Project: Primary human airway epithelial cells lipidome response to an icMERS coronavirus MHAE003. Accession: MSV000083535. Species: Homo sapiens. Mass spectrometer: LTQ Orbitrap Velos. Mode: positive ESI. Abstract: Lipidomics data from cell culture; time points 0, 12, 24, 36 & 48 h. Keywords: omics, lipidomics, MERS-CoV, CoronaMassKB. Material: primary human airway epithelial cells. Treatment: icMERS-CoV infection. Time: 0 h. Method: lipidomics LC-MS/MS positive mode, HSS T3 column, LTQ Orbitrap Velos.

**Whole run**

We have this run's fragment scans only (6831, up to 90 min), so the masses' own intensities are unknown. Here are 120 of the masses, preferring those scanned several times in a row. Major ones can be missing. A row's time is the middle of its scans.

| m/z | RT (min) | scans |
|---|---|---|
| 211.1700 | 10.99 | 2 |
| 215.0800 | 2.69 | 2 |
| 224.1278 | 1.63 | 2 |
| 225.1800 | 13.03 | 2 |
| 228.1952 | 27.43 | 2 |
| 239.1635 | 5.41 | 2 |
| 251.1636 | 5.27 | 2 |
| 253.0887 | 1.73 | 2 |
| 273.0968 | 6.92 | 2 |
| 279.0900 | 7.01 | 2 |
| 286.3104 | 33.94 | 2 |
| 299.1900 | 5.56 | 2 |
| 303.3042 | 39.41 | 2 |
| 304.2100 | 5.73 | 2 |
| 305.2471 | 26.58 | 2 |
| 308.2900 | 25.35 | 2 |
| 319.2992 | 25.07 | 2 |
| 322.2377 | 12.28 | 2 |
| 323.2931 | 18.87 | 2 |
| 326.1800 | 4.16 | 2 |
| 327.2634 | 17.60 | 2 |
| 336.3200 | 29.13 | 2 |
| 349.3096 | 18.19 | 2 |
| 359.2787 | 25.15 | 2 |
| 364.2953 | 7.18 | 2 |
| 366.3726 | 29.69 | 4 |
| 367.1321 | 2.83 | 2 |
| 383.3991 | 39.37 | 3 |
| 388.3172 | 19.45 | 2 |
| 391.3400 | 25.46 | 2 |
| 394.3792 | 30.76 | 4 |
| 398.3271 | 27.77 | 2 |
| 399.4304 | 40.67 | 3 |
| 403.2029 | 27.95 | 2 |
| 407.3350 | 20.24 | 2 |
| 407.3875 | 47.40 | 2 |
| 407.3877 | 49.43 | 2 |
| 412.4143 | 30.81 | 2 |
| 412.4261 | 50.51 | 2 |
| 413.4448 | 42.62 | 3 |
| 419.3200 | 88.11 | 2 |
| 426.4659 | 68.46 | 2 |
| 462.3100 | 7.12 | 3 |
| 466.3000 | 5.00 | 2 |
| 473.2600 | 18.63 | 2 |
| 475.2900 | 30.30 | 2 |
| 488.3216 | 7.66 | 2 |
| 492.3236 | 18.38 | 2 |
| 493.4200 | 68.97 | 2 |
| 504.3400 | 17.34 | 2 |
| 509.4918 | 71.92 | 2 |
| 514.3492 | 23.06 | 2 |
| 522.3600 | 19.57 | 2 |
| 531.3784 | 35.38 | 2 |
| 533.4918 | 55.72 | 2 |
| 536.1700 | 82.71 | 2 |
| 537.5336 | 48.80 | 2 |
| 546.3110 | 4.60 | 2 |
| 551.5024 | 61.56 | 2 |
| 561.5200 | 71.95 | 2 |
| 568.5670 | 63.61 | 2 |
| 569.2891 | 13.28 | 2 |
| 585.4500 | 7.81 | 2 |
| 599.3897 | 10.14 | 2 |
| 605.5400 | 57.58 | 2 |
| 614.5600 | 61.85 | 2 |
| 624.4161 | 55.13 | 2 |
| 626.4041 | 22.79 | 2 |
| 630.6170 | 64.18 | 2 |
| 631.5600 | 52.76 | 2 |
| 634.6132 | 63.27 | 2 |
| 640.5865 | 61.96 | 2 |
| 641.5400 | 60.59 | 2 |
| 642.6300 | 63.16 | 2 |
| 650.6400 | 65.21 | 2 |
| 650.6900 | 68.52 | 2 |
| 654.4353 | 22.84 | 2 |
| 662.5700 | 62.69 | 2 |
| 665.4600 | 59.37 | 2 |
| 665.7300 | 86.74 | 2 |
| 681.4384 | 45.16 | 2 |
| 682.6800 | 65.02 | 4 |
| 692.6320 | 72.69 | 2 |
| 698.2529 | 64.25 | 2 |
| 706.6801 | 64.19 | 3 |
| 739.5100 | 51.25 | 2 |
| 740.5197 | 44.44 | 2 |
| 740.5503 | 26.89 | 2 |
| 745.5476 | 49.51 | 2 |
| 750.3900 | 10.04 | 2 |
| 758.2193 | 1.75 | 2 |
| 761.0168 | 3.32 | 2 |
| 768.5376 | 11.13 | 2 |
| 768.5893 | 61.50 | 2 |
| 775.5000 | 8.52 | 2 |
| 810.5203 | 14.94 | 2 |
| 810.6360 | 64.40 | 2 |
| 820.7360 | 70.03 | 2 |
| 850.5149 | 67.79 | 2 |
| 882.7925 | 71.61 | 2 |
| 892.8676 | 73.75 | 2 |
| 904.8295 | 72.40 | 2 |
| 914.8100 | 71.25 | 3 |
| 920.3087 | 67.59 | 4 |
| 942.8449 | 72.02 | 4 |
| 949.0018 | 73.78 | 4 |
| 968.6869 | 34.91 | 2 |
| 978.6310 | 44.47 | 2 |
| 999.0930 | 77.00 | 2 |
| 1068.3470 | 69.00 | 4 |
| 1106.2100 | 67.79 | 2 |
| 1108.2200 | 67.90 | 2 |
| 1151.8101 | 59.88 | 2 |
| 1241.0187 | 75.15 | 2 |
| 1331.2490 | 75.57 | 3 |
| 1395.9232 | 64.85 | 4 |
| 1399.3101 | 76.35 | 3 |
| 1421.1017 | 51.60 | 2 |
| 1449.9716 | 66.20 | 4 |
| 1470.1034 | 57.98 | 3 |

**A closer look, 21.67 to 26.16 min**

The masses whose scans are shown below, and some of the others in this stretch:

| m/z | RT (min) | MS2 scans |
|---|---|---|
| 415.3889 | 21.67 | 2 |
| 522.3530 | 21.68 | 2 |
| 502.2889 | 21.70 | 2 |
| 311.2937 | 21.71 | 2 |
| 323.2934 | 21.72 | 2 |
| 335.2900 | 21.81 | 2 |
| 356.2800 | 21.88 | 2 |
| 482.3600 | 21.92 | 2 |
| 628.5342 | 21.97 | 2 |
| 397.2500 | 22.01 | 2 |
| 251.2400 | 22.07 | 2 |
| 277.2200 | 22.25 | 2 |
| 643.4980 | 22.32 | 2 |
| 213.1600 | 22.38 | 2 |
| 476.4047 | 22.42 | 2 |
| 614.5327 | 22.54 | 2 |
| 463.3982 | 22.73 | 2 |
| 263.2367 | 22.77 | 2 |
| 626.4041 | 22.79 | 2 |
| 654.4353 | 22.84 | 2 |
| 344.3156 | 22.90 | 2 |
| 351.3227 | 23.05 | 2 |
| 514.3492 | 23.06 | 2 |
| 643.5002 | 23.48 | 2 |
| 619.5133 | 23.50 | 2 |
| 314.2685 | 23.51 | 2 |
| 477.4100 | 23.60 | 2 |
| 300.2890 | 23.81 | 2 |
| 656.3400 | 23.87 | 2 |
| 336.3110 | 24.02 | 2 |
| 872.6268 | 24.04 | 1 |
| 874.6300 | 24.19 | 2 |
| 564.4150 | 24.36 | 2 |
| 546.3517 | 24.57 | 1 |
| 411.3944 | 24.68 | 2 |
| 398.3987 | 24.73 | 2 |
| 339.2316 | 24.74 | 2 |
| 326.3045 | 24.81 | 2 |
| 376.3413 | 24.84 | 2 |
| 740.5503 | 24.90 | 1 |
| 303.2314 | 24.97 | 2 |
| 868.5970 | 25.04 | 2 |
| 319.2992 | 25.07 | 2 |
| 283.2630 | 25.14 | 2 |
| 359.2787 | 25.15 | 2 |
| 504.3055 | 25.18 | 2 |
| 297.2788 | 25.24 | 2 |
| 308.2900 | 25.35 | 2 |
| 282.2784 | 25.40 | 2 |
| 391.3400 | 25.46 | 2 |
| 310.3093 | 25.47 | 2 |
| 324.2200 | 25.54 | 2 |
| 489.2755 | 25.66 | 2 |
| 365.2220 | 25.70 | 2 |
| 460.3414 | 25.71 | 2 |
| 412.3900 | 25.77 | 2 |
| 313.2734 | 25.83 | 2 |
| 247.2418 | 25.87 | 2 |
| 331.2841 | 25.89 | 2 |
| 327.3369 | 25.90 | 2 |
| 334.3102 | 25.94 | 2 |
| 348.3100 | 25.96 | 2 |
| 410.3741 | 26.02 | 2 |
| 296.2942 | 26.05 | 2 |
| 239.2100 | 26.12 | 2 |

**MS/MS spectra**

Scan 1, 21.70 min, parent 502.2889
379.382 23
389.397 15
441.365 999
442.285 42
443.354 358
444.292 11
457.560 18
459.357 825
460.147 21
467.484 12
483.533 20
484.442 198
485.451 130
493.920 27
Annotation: Ion formula C23H46NNaO7P+; adduct and structure open. This scan alone may not settle the call. Much of the strong signal is not assigned to this ion.

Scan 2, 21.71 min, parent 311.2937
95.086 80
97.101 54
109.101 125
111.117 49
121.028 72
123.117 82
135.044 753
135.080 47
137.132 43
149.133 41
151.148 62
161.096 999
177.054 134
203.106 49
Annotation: C20H39O2+; most likely C20H38O2 as [M+H]+. No structure assigned.

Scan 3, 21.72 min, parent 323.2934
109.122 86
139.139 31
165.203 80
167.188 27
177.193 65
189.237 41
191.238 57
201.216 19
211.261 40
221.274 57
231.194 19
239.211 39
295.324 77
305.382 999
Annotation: Ion formula C21H39O2+; adduct and structure open. This scan alone may not settle the call. Much of the strong signal is not assigned to this ion.

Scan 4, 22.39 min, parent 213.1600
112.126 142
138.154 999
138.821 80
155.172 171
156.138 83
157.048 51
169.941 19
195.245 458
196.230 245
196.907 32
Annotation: Ion formula C11H21N2O2+; adduct and structure open. This scan alone may not settle the call. Much of the strong signal is not assigned to this ion.

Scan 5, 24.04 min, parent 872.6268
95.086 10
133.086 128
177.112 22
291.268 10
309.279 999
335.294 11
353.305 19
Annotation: C44H90NO15+; most likely C44H86O15 as [M+NH4]+. No structure assigned.
Ranked candidates for C44H86O15 [M+NH4]+: CCCCCCCCC=CCCCCCCCC(=O)OCCOCCOCCOCCOCCOCCOCCOCCOCCOCCOCCOCCOCCO (in silico) (0.20); something else (0.80)
Peaks: 133.086 = C6H13O3+; 309.279 = C20H37O2+

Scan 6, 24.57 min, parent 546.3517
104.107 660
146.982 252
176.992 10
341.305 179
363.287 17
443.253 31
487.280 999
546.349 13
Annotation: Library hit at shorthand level: LPC 18:0 | C26H54NO7P | [M+Na]+. The spectrum gives chain length, not branching or attachment site.
Peaks: 104.107 = C5H14NO+; 146.982 = C2H5NaO4P+; 176.992 = C3H7NaO5P+; 341.305 = C21H41O3+; 443.253 = C21H41NaO6P+ (C5H13NO lost); 487.280 = C23H45NaO7P+ (C3H9N lost); 546.349 = C26H54NNaO7P+ (precursor)

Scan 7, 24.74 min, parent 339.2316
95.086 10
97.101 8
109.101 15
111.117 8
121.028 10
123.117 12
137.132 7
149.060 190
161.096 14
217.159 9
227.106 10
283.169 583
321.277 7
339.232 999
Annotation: Ion formula C23H31O2+; adduct and structure open. Likely class: Benzene and substituted derivatives.
Peaks: 149.060 = C9H9O2+ (C14H22 lost); 283.169 = C19H23O2+ (C4H8 lost); 339.232 = C23H31O2+ (precursor)

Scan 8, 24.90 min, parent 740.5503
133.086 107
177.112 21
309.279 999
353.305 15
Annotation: C38H78NO12+; most likely C38H74O12 as [M+NH4]+. No structure assigned.
Ranked candidates for C38H74O12 [M+NH4]+: CCCCCCCCC=CCCCCCCCC(=O)OCCOCCOCCOCCOCCOCCOCCOCCOCCOCCO (in silico) (0.22); something else (0.78)
Peaks: 133.086 = C6H13O3+; 309.279 = C20H37O2+

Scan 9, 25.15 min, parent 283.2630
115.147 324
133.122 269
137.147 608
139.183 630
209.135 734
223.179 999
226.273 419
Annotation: Tentative composition C18H35O2+. Much of the strong signal is not assigned to this ion.

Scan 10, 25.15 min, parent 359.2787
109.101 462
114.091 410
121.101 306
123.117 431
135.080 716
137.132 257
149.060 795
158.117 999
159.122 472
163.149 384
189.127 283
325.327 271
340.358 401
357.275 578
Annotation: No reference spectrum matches. No formula scored well. Low-mass fragments fit 163.149 C12H19+, 158.117 C8H16NO2+, 137.132 C10H17+, 135.080 C9H11O+, 123.117 C9H15+, 121.101 C9H13+, 109.101 C8H13+.

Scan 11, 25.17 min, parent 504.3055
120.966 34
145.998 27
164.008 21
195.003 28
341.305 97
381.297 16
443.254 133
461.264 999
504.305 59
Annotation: C23H48NO7P, seen as [M+Na]+: LPE 18:0. The spectrum gives chain length, not branching or attachment site. (lysophosphatidylethanolamine).
Peaks: 145.998 = C2H6NNaO3P+; 164.008 = C2H8NNaO4P+; 195.003 = C3H9NaO6P+; 341.305 = C21H41O3+ (C2H7NNaO4P lost); 381.297 = C21H42NaO4+ (C2H6NO3P lost); 443.254 = C21H41NaO6P+ (C2H7NO lost); 461.264 = C21H43NaO7P+ (C2H5N lost); 504.305 = C23H48NNaO7P+ (precursor)

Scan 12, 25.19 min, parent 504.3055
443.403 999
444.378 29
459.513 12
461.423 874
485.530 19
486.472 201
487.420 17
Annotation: Ion formula C23H48NNaO7P+; adduct and structure open. This scan alone may not settle the call. Much of the strong signal is not assigned to this ion.

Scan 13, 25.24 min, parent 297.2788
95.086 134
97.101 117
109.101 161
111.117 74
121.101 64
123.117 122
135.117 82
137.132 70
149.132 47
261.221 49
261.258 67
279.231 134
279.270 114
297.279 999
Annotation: C19H37O2+; most likely C19H36O2 as [M+H]+. No structure assigned.
Peaks: 95.086 = C7H11+; 97.101 = C7H13+; 109.101 = C8H13+ (C11H24O2 lost); 111.117 = C8H15+ (C11H22O2 lost); 121.101 = C9H13+; 123.117 = C9H15+ (C10H22O2 lost); 135.117 = C10H15+; 137.132 = C10H17+ (C9H20O2 lost); 149.132 = C11H17+; 261.258 = C19H33+ (2 H2O lost); 297.279 = C19H37O2+ (precursor)

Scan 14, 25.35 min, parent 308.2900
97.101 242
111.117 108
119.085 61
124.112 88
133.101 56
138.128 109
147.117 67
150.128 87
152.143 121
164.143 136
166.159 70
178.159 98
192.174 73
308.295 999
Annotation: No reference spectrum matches. No formula scored well. Low-mass fragments fit 97.101 C7H13+.

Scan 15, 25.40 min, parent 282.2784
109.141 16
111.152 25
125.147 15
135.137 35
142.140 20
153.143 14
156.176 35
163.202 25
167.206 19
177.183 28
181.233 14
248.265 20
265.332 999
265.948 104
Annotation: Ion formula C18H36NO+; adduct and structure open. Much of the strong signal is not assigned to this ion.

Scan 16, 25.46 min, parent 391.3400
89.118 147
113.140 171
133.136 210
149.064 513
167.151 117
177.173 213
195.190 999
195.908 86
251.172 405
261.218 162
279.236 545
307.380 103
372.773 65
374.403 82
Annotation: Ion formula C22H47O5+; adduct and structure open. This scan alone may not settle the call. Much of the strong signal is not assigned to this ion.

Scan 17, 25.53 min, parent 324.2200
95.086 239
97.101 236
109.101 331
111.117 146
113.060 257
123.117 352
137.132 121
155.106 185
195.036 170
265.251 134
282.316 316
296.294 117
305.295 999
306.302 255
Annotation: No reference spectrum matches. No formula scored well. Low-mass fragments fit 137.132 C10H17+, 123.117 C9H15+, 113.060 C6H9O2+, 111.117 C8H15+, 109.101 C8H13+, 97.101 C7H13+, 95.086 C7H11+.

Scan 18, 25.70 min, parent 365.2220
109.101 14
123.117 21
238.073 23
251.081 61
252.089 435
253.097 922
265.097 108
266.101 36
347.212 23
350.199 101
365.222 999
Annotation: C23H29N2O2+; most likely C23H28N2O2 as [M+H]+. No structure assigned.
Ranked candidates for C23H28N2O2 [M+H]+: 1-(methylamino)-4-(octylamino)anthracene-9,10-dione, CCCCCCCCNc1ccc(NC)c2c1C(=O)c1ccccc1C2=O (0.48); 1-(2-ethylhexylamino)-4-(methylamino)anthracene-9,10-dione, CCCCC(CC)CNc1ccc(NC)c2c1C(=O)c1ccccc1C2=O (0.03); something else (0.49)
Peaks: 251.081 = C15H11N2O2+ (C8H18 lost); 252.089 = C15H12N2O2+•; 253.097 = C15H13N2O2+ (C8H16 lost); 265.097 = C16H13N2O2+ (C7H16 lost); 350.199 = C22H26N2O2+•; 365.222 = C23H29N2O2+ (precursor)

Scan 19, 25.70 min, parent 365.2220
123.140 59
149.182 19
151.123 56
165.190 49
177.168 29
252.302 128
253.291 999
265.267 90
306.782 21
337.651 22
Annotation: Ion formula C23H29N2O2+; adduct and structure open. This scan alone may not settle the call.

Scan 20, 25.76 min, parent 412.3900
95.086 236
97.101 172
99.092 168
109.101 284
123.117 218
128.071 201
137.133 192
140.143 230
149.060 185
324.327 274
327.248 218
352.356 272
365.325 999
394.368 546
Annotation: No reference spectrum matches. No formula scored well. Low-mass fragments fit 140.143 C9H18N+, 137.133 C10H17+, 128.071 C6H10NO2+, 123.117 C9H15+, 109.101 C8H13+, 99.092 C5H11N2+, 97.101 C7H13+, 95.086 C7H11+.

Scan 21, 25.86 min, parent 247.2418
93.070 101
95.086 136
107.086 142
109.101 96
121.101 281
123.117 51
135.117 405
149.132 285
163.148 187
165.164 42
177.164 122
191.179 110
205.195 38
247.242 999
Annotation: Ion formula C18H31+; adduct and structure open.
Peaks: 93.070 = C7H9+ (C11H22 lost); 95.086 = C7H11+ (C11H20 lost); 107.086 = C8H11+ (C10H20 lost); 109.101 = C8H13+ (C10H18 lost); 121.101 = C9H13+ (C9H18 lost); 123.117 = C9H15+ (C9H16 lost); 135.117 = C10H15+ (C8H16 lost); 149.132 = C11H17+ (C7H14 lost); 163.148 = C12H19+ (C6H12 lost); 165.164 = C12H21+ (C6H10 lost); 177.164 = C13H21+ (C5H10 lost); 191.179 = C14H23+ (C4H8 lost); 205.195 = C15H25+ (C3H6 lost); 247.242 = C18H31+ (precursor)

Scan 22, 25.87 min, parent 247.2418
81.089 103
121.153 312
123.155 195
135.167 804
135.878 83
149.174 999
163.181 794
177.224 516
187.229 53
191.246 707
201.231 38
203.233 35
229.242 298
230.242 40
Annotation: Ion formula C18H31+; adduct and structure open. This scan alone may not settle the call. Much of the strong signal is not assigned to this ion.

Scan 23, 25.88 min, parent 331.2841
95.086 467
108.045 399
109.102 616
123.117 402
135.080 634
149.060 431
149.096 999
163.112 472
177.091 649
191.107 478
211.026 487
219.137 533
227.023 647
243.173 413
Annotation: Tentative composition C19H39O4+.

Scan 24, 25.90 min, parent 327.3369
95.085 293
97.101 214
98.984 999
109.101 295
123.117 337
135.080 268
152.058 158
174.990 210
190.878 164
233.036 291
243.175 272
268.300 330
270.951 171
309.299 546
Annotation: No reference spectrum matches. No formula scored well. Low-mass fragments fit 123.117 C9H15+, 109.101 C8H13+, 97.101 C7H13+, 95.085 C7H11+.

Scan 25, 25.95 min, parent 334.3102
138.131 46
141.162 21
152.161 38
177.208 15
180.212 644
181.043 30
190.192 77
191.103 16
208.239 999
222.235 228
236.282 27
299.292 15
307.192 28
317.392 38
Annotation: Ion formula C22H40NO+; adduct and structure open. This scan alone may not settle the call. Much of the strong signal is not assigned to this ion.

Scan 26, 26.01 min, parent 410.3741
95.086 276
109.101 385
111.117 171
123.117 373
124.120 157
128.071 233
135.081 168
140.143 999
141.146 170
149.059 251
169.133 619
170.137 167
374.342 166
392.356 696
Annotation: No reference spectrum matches. No formula scored well. Low-mass fragments fit 140.143 C9H18N+, 128.071 C6H10NO2+, 123.117 C9H15+, 111.117 C8H15+, 109.101 C8H13+, 95.086 C7H11+.

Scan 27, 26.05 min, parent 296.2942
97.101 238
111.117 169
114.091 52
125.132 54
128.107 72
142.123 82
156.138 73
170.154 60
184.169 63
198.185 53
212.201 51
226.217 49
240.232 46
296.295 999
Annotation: C19H38NO+; most likely C19H37NO as [M+H]+. No structure assigned.
Peaks: 97.101 = C7H13+ (C12H25NO lost); 111.117 = C8H15+ (C11H23NO lost); 114.091 = C6H12NO+ (C13H26 lost); 125.132 = C9H17+ (C10H21NO lost); 128.107 = C7H14NO+ (C12H24 lost); 142.123 = C8H16NO+ (C11H22 lost); 156.138 = C9H18NO+ (C10H20 lost); 170.154 = C10H20NO+ (C9H18 lost); 184.169 = C11H22NO+ (C8H16 lost); 198.185 = C12H24NO+ (C7H14 lost); 212.201 = C13H26NO+ (C6H12 lost); 226.217 = C14H28NO+ (C5H10 lost); 240.232 = C15H30NO+ (C4H8 lost); 296.295 = C19H38NO+ (precursor)

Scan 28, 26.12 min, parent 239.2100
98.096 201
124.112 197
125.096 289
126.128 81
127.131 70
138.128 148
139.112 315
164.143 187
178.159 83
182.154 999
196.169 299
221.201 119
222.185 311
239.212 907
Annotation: C14H27N2O+; most likely C14H26N2O as [M+H]+. No structure assigned.
Peaks: 98.096 = C6H12N+ (C8H15NO lost); 124.112 = C8H14N+ (C6H13NO lost); 125.096 = C8H13O+ (C6H14N2 lost); 126.128 = C8H16N+ (C6H11NO lost); 138.128 = C9H16N+ (C5H11NO lost); 139.112 = C9H15O+ (C5H12N2 lost); 164.143 = C11H18N+ (C3H9NO lost); 178.159 = C12H20N+ (C2H7NO lost); 182.154 = C11H20NO+ (C3H7N lost); 196.169 = C12H22NO+ (C2H5N lost); 221.201 = C14H25N2+ (H2O lost); 222.185 = C14H24NO+ (NH3 lost); 239.212 = C14H27N2O+ (precursor)

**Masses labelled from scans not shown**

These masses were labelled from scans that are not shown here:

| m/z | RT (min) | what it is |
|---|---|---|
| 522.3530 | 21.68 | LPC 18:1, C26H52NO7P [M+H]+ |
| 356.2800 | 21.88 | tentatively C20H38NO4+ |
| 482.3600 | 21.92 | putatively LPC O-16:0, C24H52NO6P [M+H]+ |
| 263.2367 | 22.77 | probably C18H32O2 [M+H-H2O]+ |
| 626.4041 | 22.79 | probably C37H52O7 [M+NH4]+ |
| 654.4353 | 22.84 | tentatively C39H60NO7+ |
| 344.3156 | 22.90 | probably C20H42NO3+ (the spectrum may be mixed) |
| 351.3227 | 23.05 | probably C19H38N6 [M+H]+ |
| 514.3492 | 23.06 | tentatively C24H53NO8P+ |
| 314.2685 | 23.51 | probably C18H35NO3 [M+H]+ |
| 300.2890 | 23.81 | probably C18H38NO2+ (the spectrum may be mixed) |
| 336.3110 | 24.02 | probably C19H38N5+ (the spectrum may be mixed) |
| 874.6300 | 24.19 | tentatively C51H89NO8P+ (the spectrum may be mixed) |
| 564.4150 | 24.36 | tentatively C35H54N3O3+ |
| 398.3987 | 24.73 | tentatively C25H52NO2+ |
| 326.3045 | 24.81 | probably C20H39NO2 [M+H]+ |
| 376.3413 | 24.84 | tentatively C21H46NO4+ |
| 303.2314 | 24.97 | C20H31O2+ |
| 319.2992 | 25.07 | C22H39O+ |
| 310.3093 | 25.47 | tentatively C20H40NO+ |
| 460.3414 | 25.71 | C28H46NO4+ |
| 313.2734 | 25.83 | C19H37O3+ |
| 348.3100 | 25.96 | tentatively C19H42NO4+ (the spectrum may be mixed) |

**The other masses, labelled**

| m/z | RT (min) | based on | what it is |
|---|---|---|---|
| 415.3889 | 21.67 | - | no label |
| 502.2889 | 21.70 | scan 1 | probably C23H46NNaO7P+ (the spectrum may be mixed) |
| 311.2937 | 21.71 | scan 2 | probably C20H38O2 [M+H]+ |
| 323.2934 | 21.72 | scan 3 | probably C21H39O2+ (the spectrum may be mixed) |
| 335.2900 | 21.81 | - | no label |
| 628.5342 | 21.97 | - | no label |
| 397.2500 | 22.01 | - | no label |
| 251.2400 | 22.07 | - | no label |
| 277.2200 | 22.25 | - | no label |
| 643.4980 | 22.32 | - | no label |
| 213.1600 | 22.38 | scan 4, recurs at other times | probably C11H21N2O2+ (the spectrum may be mixed) (perhaps background, or a peak's tail) |
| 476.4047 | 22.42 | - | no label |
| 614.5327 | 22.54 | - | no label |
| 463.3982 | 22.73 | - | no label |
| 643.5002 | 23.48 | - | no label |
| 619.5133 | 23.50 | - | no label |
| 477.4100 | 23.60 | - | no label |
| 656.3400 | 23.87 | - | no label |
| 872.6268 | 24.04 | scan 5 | probably C44H86O15 [M+NH4]+ |
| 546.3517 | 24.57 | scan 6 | putatively LPC 18:0, C26H54NO7P [M+Na]+ |
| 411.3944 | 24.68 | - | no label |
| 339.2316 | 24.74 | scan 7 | C23H31O2+ |
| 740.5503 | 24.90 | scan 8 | probably C38H74O12 [M+NH4]+ |
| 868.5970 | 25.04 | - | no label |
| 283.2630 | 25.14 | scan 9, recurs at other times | tentatively C18H35O2+ (the spectrum may be mixed) (perhaps background, or a peak's tail) |
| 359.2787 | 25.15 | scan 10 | no label |
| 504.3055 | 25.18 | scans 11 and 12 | putatively LPE 18:0, C23H48NO7P [M+Na]+ |
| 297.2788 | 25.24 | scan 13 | probably C19H36O2 [M+H]+ |
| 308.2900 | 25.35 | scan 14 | no label |
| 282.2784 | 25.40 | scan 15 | probably C18H36NO+ (the spectrum may be mixed) |
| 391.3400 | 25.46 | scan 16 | probably C22H47O5+ (the spectrum may be mixed) |
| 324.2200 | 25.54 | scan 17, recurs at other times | no label (perhaps background, or a peak's tail) |
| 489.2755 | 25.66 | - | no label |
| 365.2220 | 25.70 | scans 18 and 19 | probably C23H28N2O2 [M+H]+ |
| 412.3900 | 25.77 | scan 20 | no label |
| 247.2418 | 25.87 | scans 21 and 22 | C18H31+ |
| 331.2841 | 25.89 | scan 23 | tentatively C19H39O4+ |
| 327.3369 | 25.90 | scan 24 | no label |
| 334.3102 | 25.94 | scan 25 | probably C22H40NO+ (the spectrum may be mixed) |
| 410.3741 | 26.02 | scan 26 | no label |
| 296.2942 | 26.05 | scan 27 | probably C19H37NO [M+H]+ |
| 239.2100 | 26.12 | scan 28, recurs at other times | probably C14H26N2O [M+H]+ (perhaps background, or a peak's tail) |